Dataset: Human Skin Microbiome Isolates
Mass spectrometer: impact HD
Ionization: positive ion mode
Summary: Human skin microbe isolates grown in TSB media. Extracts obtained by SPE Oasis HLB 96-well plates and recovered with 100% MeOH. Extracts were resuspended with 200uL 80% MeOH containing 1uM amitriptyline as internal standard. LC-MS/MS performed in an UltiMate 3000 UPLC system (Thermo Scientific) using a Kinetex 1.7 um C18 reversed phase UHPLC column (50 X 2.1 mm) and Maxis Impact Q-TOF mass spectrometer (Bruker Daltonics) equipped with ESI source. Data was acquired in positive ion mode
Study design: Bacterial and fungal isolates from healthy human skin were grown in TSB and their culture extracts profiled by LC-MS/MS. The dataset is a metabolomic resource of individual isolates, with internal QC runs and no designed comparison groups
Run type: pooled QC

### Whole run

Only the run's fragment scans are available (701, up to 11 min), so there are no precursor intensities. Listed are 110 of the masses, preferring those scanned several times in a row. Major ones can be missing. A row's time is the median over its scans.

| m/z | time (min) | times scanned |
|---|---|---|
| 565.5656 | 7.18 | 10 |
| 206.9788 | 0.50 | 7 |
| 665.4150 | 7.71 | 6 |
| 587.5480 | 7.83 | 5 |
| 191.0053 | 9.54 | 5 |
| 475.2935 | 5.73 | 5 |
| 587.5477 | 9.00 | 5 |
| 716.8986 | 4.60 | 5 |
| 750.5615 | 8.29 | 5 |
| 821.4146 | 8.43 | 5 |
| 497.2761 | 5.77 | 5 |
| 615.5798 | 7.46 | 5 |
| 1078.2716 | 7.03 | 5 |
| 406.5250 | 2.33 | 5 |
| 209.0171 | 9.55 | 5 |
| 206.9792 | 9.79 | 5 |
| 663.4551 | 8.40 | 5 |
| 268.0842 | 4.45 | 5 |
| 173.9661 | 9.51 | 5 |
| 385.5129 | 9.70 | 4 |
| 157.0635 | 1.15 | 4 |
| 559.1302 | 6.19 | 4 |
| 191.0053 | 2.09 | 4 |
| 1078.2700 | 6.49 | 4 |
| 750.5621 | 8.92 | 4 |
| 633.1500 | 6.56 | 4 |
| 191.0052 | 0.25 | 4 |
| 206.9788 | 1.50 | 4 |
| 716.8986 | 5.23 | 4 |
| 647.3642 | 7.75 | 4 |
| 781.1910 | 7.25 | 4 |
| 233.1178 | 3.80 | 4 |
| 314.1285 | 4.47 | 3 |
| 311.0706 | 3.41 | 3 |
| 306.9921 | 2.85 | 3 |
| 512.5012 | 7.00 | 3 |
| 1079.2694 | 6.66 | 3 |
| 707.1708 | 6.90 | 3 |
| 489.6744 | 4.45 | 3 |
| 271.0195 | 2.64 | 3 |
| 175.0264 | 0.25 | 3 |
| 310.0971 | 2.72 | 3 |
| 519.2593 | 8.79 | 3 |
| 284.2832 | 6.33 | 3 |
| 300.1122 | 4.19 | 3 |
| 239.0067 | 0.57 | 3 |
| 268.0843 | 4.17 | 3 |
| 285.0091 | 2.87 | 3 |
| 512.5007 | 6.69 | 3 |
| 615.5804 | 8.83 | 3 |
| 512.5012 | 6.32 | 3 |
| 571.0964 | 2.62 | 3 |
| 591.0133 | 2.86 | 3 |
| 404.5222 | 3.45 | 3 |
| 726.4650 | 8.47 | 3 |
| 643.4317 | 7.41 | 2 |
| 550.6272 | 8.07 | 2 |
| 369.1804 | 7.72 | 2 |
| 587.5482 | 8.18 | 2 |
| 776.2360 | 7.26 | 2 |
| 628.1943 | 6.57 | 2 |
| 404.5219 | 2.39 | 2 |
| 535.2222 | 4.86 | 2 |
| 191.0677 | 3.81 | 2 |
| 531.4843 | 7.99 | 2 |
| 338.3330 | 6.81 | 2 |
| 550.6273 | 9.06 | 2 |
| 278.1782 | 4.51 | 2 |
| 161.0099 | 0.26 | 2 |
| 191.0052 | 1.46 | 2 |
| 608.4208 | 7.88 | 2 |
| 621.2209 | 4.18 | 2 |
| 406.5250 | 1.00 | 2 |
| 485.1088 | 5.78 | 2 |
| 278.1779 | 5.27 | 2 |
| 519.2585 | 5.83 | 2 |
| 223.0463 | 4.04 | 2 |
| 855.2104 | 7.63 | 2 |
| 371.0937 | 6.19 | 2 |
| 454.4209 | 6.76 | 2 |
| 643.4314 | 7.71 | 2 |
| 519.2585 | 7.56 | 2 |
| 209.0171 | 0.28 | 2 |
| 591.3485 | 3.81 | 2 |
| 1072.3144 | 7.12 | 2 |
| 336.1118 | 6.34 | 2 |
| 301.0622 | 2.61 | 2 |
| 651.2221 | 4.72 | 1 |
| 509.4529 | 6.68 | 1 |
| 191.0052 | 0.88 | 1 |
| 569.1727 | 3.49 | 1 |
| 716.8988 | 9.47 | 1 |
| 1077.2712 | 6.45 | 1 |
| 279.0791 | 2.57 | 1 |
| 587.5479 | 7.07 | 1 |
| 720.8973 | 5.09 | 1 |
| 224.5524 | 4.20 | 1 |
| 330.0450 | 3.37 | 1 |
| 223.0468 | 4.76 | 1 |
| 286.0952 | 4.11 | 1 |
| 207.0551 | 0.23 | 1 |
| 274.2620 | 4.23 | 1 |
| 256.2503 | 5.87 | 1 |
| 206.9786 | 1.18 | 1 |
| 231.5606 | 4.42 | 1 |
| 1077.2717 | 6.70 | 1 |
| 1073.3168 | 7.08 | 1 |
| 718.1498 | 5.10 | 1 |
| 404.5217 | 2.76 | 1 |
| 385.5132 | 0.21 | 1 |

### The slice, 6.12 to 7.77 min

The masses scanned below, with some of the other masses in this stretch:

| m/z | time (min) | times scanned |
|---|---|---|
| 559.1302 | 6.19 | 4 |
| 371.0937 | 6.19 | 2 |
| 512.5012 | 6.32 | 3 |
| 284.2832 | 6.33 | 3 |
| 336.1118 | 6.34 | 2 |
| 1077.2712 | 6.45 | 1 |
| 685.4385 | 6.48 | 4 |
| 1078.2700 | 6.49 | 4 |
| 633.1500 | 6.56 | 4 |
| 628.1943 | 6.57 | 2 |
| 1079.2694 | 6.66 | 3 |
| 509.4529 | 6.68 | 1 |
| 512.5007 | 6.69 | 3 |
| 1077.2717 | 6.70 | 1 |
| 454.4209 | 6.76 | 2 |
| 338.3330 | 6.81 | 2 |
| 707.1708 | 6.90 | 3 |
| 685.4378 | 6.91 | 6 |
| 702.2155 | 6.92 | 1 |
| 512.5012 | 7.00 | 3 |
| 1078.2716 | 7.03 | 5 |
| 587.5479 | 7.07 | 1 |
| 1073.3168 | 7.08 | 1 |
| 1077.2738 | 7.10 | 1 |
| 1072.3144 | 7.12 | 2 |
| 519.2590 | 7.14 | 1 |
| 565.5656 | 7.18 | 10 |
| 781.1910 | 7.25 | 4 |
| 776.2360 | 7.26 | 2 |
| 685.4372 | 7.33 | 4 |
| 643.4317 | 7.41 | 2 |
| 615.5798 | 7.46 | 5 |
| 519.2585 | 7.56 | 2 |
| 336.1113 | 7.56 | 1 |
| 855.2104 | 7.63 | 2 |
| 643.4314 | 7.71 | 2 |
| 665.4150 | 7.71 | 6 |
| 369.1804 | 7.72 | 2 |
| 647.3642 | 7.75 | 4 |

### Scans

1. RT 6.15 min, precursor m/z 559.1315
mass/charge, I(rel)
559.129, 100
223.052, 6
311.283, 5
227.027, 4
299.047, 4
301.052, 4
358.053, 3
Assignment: Best ion formula, uncertain: C26H25ClN6NaO3S+. This scan alone may not settle the call.
Possible structures for C26H25ClN6O3S [M+Na]+ (probability): N#CCCN(C1CCCC1)S(=O)(=O)c1ccc(Nc2ncc3c(n2)-c2ccc(Cl)cc2NC(=O)C3)cc1 0.08; [C-]#[N+]CCN(C1CCCC1)S(=O)(=O)c1ccc(Nc2ncc3c(n2)-c2ccc(Cl)cc2NC(=O)C3)cc1 0.03; none of these 0.89

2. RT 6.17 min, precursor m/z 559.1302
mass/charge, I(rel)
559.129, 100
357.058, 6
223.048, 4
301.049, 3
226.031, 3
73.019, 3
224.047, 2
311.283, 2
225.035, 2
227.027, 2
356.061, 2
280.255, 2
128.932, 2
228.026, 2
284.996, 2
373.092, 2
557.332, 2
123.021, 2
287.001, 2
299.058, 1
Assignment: Best ion formula, uncertain: C26H25ClN6NaO3S+. This scan alone may not settle the call.
Possible structures for C26H25ClN6O3S [M+Na]+ (probability): N#CCCN(C1CCCC1)S(=O)(=O)c1ccc(Nc2ncc3c(n2)-c2ccc(Cl)cc2NC(=O)C3)cc1 0.08; [C-]#[N+]CCN(C1CCCC1)S(=O)(=O)c1ccc(Nc2ncc3c(n2)-c2ccc(Cl)cc2NC(=O)C3)cc1 0.03; none of these 0.89
Assigned peaks: 223.048: C11H8N2NaO2+; 228.026: C5H8ClN5NaO2+; 373.092: C15H17ClN5NaO3+•; 559.129: C26H25ClN6NaO3S+ precursor

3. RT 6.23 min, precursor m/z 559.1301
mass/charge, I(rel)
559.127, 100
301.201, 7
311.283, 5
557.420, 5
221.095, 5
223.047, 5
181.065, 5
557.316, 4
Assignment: Best ion formula, uncertain: C26H25ClN6NaO3S+. This scan alone may not settle the call.

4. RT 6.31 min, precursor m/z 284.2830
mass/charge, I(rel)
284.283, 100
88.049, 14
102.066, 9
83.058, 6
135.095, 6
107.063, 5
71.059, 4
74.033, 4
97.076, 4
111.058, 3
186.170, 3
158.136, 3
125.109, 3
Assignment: Formula: undetermined. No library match.

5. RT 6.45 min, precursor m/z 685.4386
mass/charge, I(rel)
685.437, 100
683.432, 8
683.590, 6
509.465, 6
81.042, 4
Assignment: Best ion formula, uncertain: C42H63NaO4P+. This scan alone may not settle the call.

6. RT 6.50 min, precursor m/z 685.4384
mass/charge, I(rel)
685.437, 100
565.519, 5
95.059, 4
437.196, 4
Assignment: Best ion formula, uncertain: C42H63NaO4P+. This scan alone may not settle the call.

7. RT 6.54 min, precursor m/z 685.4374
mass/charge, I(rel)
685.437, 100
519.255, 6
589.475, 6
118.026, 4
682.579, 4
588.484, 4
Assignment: Best ion formula, uncertain: C42H63NaO4P+. This scan alone may not settle the call.

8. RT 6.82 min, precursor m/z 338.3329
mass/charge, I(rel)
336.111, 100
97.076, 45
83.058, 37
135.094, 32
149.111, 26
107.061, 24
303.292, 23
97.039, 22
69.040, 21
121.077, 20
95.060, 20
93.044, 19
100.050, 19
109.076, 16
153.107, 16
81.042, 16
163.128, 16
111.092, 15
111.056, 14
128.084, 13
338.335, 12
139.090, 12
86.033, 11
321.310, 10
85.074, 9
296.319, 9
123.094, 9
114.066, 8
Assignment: Formula: undetermined. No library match.

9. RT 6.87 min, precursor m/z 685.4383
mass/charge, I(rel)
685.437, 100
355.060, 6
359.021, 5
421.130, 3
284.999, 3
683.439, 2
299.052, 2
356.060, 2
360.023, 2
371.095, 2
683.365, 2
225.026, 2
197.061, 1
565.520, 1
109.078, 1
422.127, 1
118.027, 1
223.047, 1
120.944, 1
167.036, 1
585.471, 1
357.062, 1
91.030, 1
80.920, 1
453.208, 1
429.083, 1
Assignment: Best ion formula, uncertain: C42H63NaO4P+. This ion alone may not settle the call.

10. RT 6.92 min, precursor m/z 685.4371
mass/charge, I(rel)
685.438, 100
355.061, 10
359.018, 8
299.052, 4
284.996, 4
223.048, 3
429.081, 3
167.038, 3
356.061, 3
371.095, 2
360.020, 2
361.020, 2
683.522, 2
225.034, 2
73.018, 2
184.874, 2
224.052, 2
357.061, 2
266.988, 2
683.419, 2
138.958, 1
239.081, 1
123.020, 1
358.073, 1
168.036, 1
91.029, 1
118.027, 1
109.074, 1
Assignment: The ion is C42H63NaO4P+. This ion alone may not settle the call.

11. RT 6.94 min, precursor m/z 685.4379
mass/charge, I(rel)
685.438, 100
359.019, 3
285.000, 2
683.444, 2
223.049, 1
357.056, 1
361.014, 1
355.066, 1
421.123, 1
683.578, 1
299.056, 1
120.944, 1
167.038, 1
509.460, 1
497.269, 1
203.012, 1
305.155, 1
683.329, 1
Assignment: The ion is C42H63NaO4P+. This ion alone may not settle the call.

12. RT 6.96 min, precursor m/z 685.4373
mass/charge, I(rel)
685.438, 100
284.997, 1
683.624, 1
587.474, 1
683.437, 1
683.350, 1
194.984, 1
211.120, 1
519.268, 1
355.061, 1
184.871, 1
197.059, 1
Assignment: The ion is C42H63NaO4P+. This ion alone may not settle the call.

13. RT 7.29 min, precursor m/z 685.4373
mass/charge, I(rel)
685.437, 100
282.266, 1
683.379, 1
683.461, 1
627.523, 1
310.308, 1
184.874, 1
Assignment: Best ion formula, uncertain: C37H67O7P2+. This scan alone may not settle the call.

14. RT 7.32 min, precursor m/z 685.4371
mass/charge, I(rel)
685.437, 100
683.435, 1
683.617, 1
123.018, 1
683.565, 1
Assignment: Best ion formula, uncertain: C37H67O7P2+. This scan alone may not settle the call.

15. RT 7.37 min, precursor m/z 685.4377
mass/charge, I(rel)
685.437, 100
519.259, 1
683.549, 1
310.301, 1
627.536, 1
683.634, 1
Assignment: The ion is C42H63NaO4P+. This ion alone may not settle the call.

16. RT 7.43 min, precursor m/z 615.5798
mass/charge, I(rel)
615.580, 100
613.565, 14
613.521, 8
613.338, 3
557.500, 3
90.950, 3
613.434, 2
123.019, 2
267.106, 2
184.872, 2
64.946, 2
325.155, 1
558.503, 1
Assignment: Likely inorganic or metal-containing ion.

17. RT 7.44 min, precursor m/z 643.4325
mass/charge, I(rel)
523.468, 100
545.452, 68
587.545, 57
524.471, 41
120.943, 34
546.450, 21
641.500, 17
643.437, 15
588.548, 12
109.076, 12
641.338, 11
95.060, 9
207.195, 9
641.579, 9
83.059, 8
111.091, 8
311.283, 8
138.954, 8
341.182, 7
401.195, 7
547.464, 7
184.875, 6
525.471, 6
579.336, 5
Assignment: Ion C33H65NaO8P+, likely [M+Na]+ of C33H65O8P; structure open.

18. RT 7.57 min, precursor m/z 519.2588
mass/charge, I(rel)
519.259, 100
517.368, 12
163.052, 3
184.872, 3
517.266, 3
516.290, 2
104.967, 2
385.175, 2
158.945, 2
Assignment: Best ion formula, uncertain: C27H34F3N4O3+. This scan alone may not settle the call.

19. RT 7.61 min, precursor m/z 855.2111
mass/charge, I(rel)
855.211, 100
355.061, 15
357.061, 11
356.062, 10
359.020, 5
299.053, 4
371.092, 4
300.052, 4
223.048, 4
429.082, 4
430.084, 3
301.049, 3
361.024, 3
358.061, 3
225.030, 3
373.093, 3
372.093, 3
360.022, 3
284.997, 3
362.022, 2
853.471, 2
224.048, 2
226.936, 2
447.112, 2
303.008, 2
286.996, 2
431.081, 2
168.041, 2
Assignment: Best ion formula, uncertain: C42H40NaO18+. This scan alone may not settle the call.
Assigned peaks: 168.041: C8H8O4+•; 299.053: C14H12NaO6+; 357.061: C18H13O8+; 361.024: C9H13O15+; 371.092: C23H15O5+; 373.093: C19H17O8+; 429.082: C21H17O10+; 855.211: C42H40NaO18+ precursor

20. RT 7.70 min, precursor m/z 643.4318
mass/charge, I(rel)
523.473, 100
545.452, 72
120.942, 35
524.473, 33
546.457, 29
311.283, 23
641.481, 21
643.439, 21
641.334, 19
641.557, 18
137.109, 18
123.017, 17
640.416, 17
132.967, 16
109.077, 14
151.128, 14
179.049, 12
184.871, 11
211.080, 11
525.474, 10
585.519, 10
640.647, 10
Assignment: The ion is C33H65NaO8P+.

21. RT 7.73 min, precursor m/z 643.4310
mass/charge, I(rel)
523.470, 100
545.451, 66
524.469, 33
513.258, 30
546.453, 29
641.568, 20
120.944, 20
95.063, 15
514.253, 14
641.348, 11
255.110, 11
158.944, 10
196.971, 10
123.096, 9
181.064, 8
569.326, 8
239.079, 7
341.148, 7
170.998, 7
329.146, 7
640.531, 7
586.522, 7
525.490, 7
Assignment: Probably PA 30:0, C33H65O8P, as [M+Na]+.

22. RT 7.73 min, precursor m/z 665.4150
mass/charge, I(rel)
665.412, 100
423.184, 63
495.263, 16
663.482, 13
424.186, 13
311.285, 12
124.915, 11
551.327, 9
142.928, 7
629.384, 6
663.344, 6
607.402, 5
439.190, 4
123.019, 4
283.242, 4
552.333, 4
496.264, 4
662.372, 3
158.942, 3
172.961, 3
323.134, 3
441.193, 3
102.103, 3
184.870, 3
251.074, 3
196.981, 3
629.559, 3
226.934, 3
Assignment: Comes out with scan 21, and together they fit one molecule, C33H65O8P, as [M+Na]+ there and [M+2Na-H]+ here. Going by this scan only: Formula: undetermined. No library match.

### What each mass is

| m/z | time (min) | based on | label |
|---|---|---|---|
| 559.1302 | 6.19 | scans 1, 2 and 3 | tentatively C26H25ClN6NaO3S+ |
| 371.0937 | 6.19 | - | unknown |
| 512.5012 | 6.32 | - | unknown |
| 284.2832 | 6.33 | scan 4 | unknown |
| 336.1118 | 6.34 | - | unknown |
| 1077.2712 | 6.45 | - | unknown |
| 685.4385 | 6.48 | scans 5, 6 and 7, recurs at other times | tentatively C42H63NaO4P+ (perhaps background, or a peak's tail) |
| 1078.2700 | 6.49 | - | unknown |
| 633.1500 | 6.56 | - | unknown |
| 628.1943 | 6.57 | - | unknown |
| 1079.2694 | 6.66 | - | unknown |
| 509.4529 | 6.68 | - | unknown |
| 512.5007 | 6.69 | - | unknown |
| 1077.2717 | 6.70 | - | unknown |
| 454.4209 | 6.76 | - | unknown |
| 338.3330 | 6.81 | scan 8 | unknown |
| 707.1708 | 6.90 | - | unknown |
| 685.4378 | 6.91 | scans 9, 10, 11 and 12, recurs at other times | tentatively C42H63NaO4P+ (perhaps background, or a peak's tail) |
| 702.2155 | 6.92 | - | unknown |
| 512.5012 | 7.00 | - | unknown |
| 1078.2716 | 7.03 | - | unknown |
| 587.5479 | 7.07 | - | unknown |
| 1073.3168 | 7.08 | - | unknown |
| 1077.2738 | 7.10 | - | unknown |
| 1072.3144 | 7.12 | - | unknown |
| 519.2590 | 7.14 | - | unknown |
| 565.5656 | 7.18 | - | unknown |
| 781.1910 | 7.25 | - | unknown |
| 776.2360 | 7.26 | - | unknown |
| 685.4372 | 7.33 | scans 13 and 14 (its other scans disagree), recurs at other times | tentatively C37H67O7P2+ (perhaps background, or a peak's tail) |
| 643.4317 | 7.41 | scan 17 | probably C33H65O8P [M+Na]+ |
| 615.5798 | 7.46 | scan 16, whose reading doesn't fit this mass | unknown |
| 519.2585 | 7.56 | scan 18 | tentatively C27H34F3N4O3+ |
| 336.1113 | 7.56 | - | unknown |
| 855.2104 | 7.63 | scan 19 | tentatively C42H40NaO18+ |
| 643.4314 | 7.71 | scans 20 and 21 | likely PA 30:0, C33H65O8P [M+Na]+ |
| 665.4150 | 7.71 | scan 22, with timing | probably [M+2Na-H]+ of the molecule that gives 643.4314 (likely PA 30:0) |
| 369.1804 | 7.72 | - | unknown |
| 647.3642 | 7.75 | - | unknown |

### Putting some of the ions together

- At 7.71 min, 2 masses probably come from one molecule, likely PA 30:0 (C33H65O8P): 643.4314 [M+Na]+ and 665.4150 [M+2Na-H]+.